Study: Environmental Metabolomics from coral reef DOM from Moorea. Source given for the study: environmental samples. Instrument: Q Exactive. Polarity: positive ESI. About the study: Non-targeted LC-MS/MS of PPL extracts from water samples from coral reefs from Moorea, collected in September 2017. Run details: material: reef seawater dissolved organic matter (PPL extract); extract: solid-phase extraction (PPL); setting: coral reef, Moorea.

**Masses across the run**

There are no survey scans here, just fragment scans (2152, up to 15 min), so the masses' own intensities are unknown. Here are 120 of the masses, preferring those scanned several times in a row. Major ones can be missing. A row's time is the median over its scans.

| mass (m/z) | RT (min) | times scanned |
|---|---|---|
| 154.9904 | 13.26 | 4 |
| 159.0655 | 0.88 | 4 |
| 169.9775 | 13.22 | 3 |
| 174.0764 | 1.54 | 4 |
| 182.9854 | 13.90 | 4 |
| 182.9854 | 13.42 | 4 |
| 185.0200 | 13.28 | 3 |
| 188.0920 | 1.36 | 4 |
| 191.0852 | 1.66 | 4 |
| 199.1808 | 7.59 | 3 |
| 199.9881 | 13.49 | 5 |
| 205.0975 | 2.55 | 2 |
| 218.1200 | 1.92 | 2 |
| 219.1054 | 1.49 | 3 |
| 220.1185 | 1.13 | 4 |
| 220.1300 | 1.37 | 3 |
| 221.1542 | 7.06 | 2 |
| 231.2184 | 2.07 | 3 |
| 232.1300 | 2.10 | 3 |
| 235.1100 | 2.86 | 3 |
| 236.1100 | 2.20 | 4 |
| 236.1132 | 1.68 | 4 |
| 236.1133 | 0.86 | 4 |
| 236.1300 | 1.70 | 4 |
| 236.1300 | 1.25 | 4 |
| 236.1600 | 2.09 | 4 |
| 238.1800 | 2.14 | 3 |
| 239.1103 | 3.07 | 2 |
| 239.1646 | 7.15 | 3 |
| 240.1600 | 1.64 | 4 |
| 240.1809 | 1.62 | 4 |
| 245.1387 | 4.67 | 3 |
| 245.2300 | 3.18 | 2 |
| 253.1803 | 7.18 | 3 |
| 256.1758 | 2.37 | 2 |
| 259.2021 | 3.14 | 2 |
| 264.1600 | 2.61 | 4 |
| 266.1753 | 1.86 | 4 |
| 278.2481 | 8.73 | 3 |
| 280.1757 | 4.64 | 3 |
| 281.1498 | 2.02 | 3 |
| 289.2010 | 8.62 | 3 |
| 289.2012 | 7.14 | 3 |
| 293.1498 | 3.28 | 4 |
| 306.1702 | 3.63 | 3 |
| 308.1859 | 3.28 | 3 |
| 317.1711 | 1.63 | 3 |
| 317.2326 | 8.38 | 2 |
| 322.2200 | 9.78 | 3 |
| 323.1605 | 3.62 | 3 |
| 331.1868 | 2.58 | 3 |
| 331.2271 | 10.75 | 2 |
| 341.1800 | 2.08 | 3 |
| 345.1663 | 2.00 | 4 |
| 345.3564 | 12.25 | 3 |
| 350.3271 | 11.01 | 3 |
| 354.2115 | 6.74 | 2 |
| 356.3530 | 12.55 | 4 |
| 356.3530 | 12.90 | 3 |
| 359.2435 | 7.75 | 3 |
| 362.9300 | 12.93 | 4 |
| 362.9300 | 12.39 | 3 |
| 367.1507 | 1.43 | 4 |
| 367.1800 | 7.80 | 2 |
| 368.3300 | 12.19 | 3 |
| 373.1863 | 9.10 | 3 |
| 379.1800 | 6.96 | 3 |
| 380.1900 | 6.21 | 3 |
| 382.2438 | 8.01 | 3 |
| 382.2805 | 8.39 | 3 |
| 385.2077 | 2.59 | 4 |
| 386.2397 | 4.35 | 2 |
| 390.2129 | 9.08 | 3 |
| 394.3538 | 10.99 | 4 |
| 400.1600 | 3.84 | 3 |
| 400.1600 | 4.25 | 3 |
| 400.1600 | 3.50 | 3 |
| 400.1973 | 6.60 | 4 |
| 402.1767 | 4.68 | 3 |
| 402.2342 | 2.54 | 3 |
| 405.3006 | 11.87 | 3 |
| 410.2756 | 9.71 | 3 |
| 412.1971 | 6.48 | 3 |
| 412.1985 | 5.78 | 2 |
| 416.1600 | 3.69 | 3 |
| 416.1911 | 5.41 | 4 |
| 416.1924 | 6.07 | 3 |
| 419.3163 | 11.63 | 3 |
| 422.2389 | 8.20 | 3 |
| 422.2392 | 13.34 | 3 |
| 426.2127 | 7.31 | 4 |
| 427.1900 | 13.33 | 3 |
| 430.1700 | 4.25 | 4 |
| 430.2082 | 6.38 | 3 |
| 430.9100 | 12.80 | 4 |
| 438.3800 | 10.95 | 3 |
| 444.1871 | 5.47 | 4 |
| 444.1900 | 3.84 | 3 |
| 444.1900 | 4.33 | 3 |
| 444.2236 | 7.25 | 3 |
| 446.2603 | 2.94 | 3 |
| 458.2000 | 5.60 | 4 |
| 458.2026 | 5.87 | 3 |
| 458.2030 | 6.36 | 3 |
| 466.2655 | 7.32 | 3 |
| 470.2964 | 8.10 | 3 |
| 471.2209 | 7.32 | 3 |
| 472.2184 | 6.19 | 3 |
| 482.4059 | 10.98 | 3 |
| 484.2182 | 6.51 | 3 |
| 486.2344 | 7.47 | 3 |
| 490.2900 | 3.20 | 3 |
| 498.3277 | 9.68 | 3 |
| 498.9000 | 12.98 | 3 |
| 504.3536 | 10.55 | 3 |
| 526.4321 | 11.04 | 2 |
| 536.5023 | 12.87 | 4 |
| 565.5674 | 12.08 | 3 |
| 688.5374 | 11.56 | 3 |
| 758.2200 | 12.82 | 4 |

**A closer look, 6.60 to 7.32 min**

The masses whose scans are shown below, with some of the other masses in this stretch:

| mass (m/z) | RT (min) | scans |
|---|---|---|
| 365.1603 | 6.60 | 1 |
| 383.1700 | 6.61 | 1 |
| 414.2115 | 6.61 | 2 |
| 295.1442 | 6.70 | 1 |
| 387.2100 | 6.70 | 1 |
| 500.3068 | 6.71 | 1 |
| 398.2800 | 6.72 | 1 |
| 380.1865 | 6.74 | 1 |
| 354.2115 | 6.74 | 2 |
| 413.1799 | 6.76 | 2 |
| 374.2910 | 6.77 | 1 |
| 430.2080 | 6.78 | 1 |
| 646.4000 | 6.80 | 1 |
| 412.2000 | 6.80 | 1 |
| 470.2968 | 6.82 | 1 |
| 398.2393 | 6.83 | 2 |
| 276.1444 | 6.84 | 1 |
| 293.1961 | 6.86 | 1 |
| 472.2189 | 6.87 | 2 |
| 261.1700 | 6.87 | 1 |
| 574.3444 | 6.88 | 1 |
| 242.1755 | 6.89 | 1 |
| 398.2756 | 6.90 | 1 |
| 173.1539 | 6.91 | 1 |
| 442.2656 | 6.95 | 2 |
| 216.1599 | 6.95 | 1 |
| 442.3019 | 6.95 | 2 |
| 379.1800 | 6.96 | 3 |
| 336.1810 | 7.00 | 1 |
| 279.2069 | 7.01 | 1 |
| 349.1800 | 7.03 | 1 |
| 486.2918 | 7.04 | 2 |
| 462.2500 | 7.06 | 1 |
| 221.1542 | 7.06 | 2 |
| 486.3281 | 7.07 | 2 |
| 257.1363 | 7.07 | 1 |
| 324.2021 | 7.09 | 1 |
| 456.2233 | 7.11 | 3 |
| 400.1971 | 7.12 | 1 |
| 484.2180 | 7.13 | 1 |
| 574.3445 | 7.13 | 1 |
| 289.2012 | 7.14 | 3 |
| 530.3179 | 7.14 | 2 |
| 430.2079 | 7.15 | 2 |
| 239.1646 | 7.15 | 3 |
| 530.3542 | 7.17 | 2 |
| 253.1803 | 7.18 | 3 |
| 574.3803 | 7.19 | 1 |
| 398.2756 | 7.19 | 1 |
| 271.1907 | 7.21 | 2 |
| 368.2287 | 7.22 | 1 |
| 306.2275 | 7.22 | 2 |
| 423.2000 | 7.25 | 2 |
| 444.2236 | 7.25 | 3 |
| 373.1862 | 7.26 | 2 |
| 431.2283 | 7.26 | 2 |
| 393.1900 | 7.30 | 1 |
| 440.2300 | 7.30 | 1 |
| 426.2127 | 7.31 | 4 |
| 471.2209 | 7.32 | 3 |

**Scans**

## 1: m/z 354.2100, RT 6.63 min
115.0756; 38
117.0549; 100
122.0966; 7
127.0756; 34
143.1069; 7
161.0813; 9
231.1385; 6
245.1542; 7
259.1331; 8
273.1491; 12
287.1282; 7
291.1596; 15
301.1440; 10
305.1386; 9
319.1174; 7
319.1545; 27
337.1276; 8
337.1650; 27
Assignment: Small ions: 143.1069 C8H15O2+, 127.0756 C7H11O2+, 122.0966 C8H12N+, 117.0549 C5H9O3+, 115.0756 C6H11O2+. Formula candidates: C19H32NO3S+, score 0.20. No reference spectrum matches.

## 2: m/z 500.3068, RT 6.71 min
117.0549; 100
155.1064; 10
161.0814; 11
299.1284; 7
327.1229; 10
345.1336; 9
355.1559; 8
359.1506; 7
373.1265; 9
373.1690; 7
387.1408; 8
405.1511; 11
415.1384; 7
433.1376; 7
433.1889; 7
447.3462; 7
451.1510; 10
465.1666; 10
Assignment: C22H46NO11+; most likely C22H42O11 as [M+NH4]+. No structure assigned. (p = 0.94).
Peak assignments: 161.0814 = C7H13O4+ | 155.1064 = C9H15O2+ | 117.0549 = C5H9O3+

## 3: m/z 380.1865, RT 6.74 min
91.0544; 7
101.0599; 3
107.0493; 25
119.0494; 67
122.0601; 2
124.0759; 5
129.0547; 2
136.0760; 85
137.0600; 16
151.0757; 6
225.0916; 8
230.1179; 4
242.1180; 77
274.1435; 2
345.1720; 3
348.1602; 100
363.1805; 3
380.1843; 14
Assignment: C23H26NO4+; most likely C23H25NO4 as [M+H]+. No structure assigned. (p = 1.00).
Peak assignments: 380.1843 = C23H26NO4+ precursor | 348.1602 = C22H22NO3+ (CH4O lost) | 242.1180 = C15H16NO2+ | 230.1179 = C14H16NO2+ | 225.0916 = C15H13O2+ | 151.0757 = C9H11O2+ | 137.0600 = C8H9O2+ | 136.0760 = C8H10NO+ | 124.0759 = C7H10NO+ | 119.0494 = C8H7O+ | 107.0493 = C7H7O+ | 91.0544 = C7H7+

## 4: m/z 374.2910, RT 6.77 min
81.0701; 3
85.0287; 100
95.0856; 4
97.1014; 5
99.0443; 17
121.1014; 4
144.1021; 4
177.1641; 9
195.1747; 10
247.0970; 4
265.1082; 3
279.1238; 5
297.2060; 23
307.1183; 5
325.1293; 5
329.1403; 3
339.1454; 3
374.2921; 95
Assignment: acylcarnitine; CAR 13:0;O; C20H39NO5; [M+H]+. Only the carbons, unsaturation and extra oxygens of the chain are known.
Peak assignments: 374.2921 = C20H40NO5+ precursor | 297.2060 = C17H29O4+ | 195.1747 = C13H23O+ | 177.1641 = C13H21+ | 121.1014 = C9H13+ | 99.0443 = C5H7O2+ | 97.1014 = C7H13+ | 85.0287 = C4H5O2+

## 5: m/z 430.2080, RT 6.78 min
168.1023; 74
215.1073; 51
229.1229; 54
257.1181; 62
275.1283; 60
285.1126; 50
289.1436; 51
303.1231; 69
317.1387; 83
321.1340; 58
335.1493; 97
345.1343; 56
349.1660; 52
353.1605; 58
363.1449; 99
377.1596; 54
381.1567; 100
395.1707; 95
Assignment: Composition C20H32NO9+; not identified further. (p = 1.00).
Peak assignments: 395.1707 = C20H27O8+ (H2O + NH3 lost) | 377.1596 = C20H25O7+ (2 H2O + NH3 lost) | 363.1449 = C19H23O7+ | 353.1605 = C18H25O7+ (C2H7NO2 lost) | 349.1660 = C19H25O6+ | 345.1343 = C19H21O6+ | 335.1493 = C18H23O6+ | 321.1340 = C17H21O6+ | 317.1387 = C18H21O5+ | 303.1231 = C17H19O5+ | 289.1436 = C17H21O4+ | 285.1126 = C17H17O4+ | 229.1229 = C15H17O2+ | 215.1073 = C14H15O2+ | 168.1023 = C9H14NO2+

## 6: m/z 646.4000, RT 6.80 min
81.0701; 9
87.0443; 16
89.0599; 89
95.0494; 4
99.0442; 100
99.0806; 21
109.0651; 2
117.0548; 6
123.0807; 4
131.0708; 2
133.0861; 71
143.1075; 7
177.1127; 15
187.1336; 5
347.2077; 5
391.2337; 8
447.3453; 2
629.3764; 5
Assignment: C29H60NO14+; most likely C29H56O14 as [M+NH4]+. No structure assigned. (p = 0.97).
Peak assignments: 629.3764 = C29H57O14+ (NH3 lost) | 347.2077 = C17H31O7+ | 187.1336 = C10H19O3+ | 177.1127 = C8H17O4+ | 143.1075 = C8H15O2+ | 133.0861 = C6H13O3+ | 117.0548 = C5H9O3+ | 99.0806 = C6H11O+ | 99.0442 = C5H7O2+ | 95.0494 = C6H7O+ | 89.0599 = C4H9O2+ | 87.0443 = C4H7O2+ | 81.0701 = C6H9+
Chance of each structure for C29H56O14 [M+NH4]+: C#CCOCCOCCOCCOCCOCCOCCOCCOCCOCCOCCOCCOCCOCCO, p=21% | something else, p=79%

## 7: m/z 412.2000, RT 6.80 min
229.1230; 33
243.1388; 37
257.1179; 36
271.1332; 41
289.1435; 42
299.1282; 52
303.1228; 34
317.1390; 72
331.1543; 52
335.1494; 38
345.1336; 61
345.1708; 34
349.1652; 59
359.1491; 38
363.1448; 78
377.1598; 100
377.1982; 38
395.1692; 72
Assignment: No formula scored well. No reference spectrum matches.

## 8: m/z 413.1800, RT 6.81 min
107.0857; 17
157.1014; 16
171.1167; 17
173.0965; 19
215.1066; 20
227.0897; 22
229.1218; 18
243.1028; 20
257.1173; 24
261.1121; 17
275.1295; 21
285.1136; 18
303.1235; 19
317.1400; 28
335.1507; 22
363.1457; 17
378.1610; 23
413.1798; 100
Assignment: Ion formula probably C20H29O9+. This ion alone may not settle the call. (p = 0.89).
Peak assignments: 413.1798 = C20H29O9+ precursor | 303.1235 = C17H19O5+ | 285.1136 = C17H17O4+ | 261.1121 = C15H17O4+ | 229.1218 = C15H17O2+ | 215.1066 = C14H15O2+ | 173.0965 = C12H13O+ | 171.1167 = C13H15+ | 157.1014 = C12H13+ | 107.0857 = C8H11+

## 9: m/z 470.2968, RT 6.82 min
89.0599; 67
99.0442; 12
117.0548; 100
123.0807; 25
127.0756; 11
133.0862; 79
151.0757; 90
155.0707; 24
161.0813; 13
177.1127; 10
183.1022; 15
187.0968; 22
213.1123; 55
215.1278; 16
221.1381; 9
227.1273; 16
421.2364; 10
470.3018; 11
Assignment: C21H44NO10+; most likely C21H40O10 as [M+NH4]+. No structure assigned. (p = 0.97).
Peak assignments: 470.3018 = C21H44NO10+ precursor | 227.1273 = C12H19O4+ | 221.1381 = C10H21O5+ | 215.1278 = C11H19O4+ | 213.1123 = C11H17O4+ | 187.0968 = C9H15O4+ | 183.1022 = C10H15O3+ | 177.1127 = C8H17O4+ | 161.0813 = C7H13O4+ | 155.0707 = C8H11O3+ | 151.0757 = C9H11O2+ | 133.0862 = C6H13O3+ | 127.0756 = C7H11O2+ | 123.0807 = C8H11O+ | 117.0548 = C5H9O3+ | 99.0442 = C5H7O2+ | 89.0599 = C4H9O2+

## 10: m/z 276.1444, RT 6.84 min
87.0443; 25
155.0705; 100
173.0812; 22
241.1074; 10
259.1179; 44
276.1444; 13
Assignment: Composition C12H22NO6+; not identified further. (p = 1.00).
Peak assignments: 276.1444 = C12H22NO6+ precursor | 259.1179 = C12H19O6+ (NH3 lost) | 241.1074 = C12H17O5+ (H2O + NH3 lost) | 173.0812 = C8H13O4+ | 155.0705 = C8H11O3+ | 87.0443 = C4H7O2+

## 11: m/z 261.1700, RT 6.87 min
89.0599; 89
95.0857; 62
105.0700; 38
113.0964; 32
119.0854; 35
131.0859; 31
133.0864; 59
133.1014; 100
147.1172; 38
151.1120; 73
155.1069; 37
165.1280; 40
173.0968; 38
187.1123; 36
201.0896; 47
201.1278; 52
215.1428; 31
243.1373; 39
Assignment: C13H25O5+; most likely C13H24O5 as [M+H]+. No structure assigned. This scan alone may not settle the call. (p = 0.81).
Peak assignments: 173.0968 = C12H13O+ | 165.1280 = C11H17O+ | 155.1069 = C9H15O2+ | 151.1120 = C10H15O+ | 147.1172 = C11H15+ | 133.1014 = C10H13+ | 133.0864 = C6H13O3+ | 131.0859 = C10H11+ | 119.0854 = C9H11+ | 113.0964 = C7H13O+ | 105.0700 = C8H9+ | 95.0857 = C7H11+ | 89.0599 = C4H9O2+

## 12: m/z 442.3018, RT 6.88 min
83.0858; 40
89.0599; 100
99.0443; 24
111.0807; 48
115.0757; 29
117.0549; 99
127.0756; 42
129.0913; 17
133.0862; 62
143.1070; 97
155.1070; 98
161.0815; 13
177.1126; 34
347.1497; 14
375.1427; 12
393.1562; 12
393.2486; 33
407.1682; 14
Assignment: C20H44NO9+; most likely C20H40O9 as [M+NH4]+. No structure assigned. (p = 0.97).
Peak assignments: 393.2486 = C19H37O8+ | 177.1126 = C8H17O4+ | 161.0815 = C7H13O4+ | 155.1070 = C9H15O2+ | 143.1070 = C8H15O2+ | 133.0862 = C6H13O3+ | 129.0913 = C7H13O2+ | 127.0756 = C7H11O2+ | 117.0549 = C5H9O3+ | 115.0757 = C6H11O2+ | 111.0807 = C7H11O+ | 99.0443 = C5H7O2+ | 89.0599 = C4H9O2+ | 83.0858 = C6H11+

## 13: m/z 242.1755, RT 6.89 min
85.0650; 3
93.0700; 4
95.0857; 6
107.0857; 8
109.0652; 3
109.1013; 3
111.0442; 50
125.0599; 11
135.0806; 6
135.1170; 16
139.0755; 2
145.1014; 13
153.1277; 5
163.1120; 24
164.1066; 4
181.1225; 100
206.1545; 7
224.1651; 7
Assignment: Composition C13H24NO3+; not identified further. (p = 1.00).
Peak assignments: 224.1651 = C13H22NO2+ (H2O lost) | 206.1545 = C13H20NO+ (2 H2O lost) | 181.1225 = C11H17O2+ (C2H7NO lost) | 164.1066 = C10H14NO+ | 163.1120 = C11H15O+ | 153.1277 = C10H17O+ (C3H7NO2 lost) | 145.1014 = C11H13+ | 135.1170 = C10H15+ | 125.0599 = C7H9O2+ | 111.0442 = C6H7O2+ | 107.0857 = C8H11+ | 95.0857 = C7H11+ | 93.0700 = C7H9+

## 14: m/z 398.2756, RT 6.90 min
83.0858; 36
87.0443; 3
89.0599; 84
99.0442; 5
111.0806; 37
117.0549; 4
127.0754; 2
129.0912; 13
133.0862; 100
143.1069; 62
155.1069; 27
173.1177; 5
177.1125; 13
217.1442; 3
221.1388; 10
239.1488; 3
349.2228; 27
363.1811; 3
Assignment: C18H40NO8+; most likely C18H36O8 as [M+NH4]+. No structure assigned. (p = 1.00).
Peak assignments: 349.2228 = C17H33O7+ | 221.1388 = C10H21O5+ | 177.1125 = C8H17O4+ | 173.1177 = C9H17O3+ | 155.1069 = C9H15O2+ | 143.1069 = C8H15O2+ | 133.0862 = C6H13O3+ | 129.0912 = C7H13O2+ | 111.0806 = C7H11O+ | 99.0442 = C5H7O2+ | 89.0599 = C4H9O2+ | 83.0858 = C6H11+

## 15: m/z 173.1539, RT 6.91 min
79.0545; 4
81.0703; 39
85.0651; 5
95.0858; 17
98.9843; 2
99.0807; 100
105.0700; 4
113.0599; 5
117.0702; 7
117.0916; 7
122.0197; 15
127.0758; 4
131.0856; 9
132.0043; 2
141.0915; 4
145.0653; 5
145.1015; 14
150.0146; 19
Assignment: C10H21O2+; most likely C10H20O2 as [M+H]+. No structure assigned. (p = 0.96).
Peak assignments: 117.0916 = C6H13O2+ (C4H8 lost) | 99.0807 = C6H11O+ (C4H10O lost) | 95.0858 = C7H11+ | 85.0651 = C5H9O+ (C5H12O lost) | 81.0703 = C6H9+ | 79.0545 = C6H7+

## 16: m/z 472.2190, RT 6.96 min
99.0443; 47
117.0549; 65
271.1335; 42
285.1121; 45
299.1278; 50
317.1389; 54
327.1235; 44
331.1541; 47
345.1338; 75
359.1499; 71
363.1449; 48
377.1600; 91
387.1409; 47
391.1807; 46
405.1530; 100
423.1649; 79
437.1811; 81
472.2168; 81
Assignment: C22H34NO10+; most likely C22H30O10 as [M+NH4]+. No structure assigned. (p = 0.97).
Peak assignments: 472.2168 = C22H34NO10+ precursor | 437.1811 = C22H29O9+ (H2O + NH3 lost) | 423.1649 = C21H27O9+ | 377.1600 = C20H25O7+ | 363.1449 = C19H23O7+ | 359.1499 = C20H23O6+ | 345.1338 = C19H21O6+ | 331.1541 = C19H23O5+ | 327.1235 = C19H19O5+ | 117.0549 = C5H9O3+ | 99.0443 = C5H7O2+

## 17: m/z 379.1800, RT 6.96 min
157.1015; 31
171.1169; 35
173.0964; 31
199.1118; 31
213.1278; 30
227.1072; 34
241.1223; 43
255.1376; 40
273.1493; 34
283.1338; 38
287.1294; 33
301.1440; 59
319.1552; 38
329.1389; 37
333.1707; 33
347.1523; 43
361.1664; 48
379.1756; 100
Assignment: Reads as calcium adduct ion (CaC16H34NO4Cl+). (p = 0.55)

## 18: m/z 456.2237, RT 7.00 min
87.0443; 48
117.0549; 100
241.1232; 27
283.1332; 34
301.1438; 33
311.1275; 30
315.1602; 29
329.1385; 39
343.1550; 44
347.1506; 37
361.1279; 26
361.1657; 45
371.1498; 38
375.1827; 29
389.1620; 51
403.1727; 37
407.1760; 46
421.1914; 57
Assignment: C22H34NO9+; most likely C22H30O9 as [M+NH4]+. No structure assigned.

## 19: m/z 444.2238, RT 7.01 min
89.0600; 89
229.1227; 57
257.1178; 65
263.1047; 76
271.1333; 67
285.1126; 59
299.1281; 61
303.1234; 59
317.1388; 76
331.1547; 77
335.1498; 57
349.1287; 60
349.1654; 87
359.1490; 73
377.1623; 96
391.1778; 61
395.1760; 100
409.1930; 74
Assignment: C21H34NO9+; most likely C21H30O9 as [M+NH4]+. No structure assigned. (p = 0.94).
Peak assignments: 359.1490 = C20H23O6+ | 349.1654 = C19H25O6+ | 349.1287 = C18H21O7+ | 335.1498 = C18H23O6+ | 331.1547 = C19H23O5+ | 317.1388 = C18H21O5+ | 299.1281 = C18H19O4+ | 229.1227 = C15H17O2+ | 89.0600 = C4H9O2+

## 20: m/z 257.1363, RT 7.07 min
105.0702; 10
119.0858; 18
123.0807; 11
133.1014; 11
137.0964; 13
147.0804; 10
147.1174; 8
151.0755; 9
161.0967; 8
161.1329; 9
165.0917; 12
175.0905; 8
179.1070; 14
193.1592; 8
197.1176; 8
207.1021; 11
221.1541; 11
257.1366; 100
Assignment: Composition C11H22NaO5+; not identified further. This ion alone may not settle the call. (p = 0.95).
Peak assignments: 257.1366 = C11H22NaO5+ precursor | 197.1176 = C11H17O3+ | 179.1070 = C11H15O2+ | 165.0917 = C10H13O2+ | 161.0967 = C11H13O+ | 151.0755 = C9H11O2+ | 147.0804 = C10H11O+ | 137.0964 = C9H13O+ | 133.1014 = C10H13+ | 123.0807 = C8H11O+ | 119.0858 = C9H11+ | 105.0702 = C8H9+

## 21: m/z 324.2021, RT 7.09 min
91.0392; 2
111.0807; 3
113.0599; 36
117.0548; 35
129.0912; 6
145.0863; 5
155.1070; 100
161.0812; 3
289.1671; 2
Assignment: Ion formula probably C14H30NO7+. (p = 0.55).
Peak assignments: 155.1070 = C9H15O2+ | 145.0863 = C7H13O3+ | 129.0912 = C7H13O2+ | 117.0548 = C5H9O3+ | 113.0599 = C6H9O2+

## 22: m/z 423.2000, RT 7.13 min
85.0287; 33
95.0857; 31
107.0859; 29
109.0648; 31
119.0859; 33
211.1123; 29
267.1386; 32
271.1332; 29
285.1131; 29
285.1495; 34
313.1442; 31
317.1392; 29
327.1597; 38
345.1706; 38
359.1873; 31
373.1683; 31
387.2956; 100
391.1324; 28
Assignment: Small ions: 119.0859 C9H11+, 109.0648 C7H9O+, 107.0859 C8H11+, 95.0857 C7H11+, 85.0287 C4H5O2+. No formula scored well. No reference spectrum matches.

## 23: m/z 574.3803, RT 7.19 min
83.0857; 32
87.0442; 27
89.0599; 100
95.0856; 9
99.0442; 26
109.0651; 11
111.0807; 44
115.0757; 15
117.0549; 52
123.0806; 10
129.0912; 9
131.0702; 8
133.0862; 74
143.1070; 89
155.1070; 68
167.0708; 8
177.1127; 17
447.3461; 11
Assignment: C26H56NO12+; most likely C26H52O12 as [M+NH4]+. No structure assigned. (p = 0.96).
Peak assignments: 177.1127 = C8H17O4+ | 167.0708 = C9H11O3+ | 155.1070 = C9H15O2+ | 143.1070 = C8H15O2+ | 133.0862 = C6H13O3+ | 131.0702 = C6H11O3+ | 129.0912 = C7H13O2+ | 123.0806 = C8H11O+ | 117.0549 = C5H9O3+ | 115.0757 = C6H11O2+ | 111.0807 = C7H11O+ | 109.0651 = C7H9O+ | 99.0442 = C5H7O2+ | 95.0856 = C7H11+ | 89.0599 = C4H9O2+ | 87.0442 = C4H7O2+ | 83.0857 = C6H11+

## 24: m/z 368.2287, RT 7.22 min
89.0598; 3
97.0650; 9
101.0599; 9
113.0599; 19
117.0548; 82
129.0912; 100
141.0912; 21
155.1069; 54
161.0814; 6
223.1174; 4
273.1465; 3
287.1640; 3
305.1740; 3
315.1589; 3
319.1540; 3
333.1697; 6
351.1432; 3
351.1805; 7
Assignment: C16H34NO8+; most likely C16H30O8 as [M+NH4]+. No structure assigned. (p = 0.89).
Peak assignments: 223.1174 = C9H19O6+ | 161.0814 = C7H13O4+ | 155.1069 = C9H15O2+ | 141.0912 = C8H13O2+ | 129.0912 = C7H13O2+ | 117.0548 = C5H9O3+ | 113.0599 = C6H9O2+ | 101.0599 = C5H9O2+ | 97.0650 = C6H9O+

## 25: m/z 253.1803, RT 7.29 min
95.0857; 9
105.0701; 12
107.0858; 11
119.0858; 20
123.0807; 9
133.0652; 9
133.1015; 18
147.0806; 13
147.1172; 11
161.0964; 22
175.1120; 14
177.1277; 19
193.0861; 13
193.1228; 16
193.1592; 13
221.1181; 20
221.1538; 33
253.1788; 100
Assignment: C15H25O3+; most likely C15H24O3 as [M+H]+. No structure assigned. (p = 0.88).
Peak assignments: 253.1788 = C15H25O3+ precursor | 221.1538 = C14H21O2+ (CH4O lost) | 193.1592 = C13H21O+ (C2H4O2 lost) | 193.1228 = C12H17O2+ (C3H8O lost) | 177.1277 = C12H17O+ (C3H8O2 lost) | 175.1120 = C12H15O+ | 147.1172 = C11H15+ | 133.1015 = C10H13+ | 133.0652 = C9H9O+ | 123.0807 = C8H11O+ | 119.0858 = C9H11+ | 107.0858 = C8H11+ | 105.0701 = C8H9+ | 95.0857 = C7H11+

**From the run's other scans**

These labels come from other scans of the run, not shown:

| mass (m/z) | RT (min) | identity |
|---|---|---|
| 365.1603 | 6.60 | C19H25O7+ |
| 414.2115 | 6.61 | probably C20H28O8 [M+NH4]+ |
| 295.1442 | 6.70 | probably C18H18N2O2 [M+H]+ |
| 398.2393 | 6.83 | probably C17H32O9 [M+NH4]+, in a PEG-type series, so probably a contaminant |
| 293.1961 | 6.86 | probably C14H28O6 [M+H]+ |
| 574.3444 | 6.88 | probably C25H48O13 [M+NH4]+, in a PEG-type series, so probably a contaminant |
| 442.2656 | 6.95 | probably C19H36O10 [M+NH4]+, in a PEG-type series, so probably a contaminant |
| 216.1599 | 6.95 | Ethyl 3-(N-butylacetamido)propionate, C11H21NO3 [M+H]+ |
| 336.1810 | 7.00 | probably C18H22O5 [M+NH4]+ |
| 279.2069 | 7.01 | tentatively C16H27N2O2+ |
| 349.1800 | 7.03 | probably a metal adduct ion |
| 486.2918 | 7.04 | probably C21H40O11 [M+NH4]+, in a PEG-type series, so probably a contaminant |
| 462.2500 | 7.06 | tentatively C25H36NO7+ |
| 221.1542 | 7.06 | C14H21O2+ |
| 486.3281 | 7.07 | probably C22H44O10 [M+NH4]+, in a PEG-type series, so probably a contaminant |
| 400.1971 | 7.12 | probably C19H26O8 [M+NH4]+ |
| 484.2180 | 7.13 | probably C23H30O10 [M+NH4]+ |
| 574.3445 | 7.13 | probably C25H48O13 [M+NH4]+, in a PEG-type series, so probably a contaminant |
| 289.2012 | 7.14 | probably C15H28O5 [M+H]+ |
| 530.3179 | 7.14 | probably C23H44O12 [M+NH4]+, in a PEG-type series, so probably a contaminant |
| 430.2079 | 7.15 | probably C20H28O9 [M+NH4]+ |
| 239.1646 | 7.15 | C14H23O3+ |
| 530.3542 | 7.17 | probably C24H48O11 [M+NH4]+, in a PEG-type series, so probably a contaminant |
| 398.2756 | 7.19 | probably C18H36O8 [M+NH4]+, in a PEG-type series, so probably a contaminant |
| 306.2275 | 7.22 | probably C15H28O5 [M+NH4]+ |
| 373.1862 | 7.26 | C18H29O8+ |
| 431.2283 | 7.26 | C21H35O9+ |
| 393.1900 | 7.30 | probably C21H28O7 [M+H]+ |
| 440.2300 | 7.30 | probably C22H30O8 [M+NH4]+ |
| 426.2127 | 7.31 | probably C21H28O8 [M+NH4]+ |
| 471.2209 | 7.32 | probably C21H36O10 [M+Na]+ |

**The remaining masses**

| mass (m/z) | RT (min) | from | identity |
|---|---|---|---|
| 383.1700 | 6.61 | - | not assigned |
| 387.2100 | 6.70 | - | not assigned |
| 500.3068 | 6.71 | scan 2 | probably C22H42O11 [M+NH4]+ |
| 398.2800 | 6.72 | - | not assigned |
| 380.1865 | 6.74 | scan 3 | probably C23H25NO4 [M+H]+ |
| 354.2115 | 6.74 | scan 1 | not assigned |
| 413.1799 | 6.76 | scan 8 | tentatively C20H29O9+ |
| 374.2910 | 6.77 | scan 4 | CAR 13:0;O, C20H39NO5 [M+H]+ |
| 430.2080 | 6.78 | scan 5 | C20H32NO9+ |
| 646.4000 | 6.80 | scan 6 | probably C29H56O14 [M+NH4]+ |
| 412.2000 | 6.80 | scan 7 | not assigned |
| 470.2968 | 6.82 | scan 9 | probably C21H40O10 [M+NH4]+ |
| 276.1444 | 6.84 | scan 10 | C12H22NO6+ |
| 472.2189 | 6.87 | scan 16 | probably C22H30O10 [M+NH4]+ |
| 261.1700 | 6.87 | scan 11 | probably C13H24O5 [M+H]+ |
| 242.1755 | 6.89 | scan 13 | C13H24NO3+ |
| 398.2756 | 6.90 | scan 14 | probably C18H36O8 [M+NH4]+, in a PEG-type series, so probably a contaminant |
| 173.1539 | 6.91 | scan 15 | probably C10H20O2 [M+H]+ |
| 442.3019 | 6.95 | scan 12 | probably C20H40O9 [M+NH4]+, in a PEG-type series, so probably a contaminant |
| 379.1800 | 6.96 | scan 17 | probably a calcium adduct ion |
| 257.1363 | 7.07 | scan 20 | probably C11H22NaO5+ |
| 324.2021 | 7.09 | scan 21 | tentatively C14H30NO7+, in a PEG-type series, so probably a contaminant |
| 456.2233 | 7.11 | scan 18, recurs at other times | probably C22H30O9 [M+NH4]+ (perhaps background, or a peak's tail) |
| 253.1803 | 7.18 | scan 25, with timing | probably [M+H-2H2O]+ of the molecule that gives 289.2012 (C15H28O5) |
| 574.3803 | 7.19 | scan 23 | probably C26H52O12 [M+NH4]+, in a PEG-type series, so probably a contaminant |
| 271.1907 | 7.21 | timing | probably [M+H-H2O]+ of the molecule that gives 289.2012 (C15H28O5) |
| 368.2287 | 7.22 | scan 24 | probably C16H30O8 [M+NH4]+, in a PEG-type series, so probably a contaminant |
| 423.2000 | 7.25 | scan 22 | not assigned |
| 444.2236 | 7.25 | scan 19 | probably C21H30O9 [M+NH4]+ |

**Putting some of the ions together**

- At 7.14 min, 3 masses probably come from one molecule, C15H28O5: 289.2012 [M+H]+, 271.1907 [M+H-H2O]+ and 253.1803 [M+H-2H2O]+.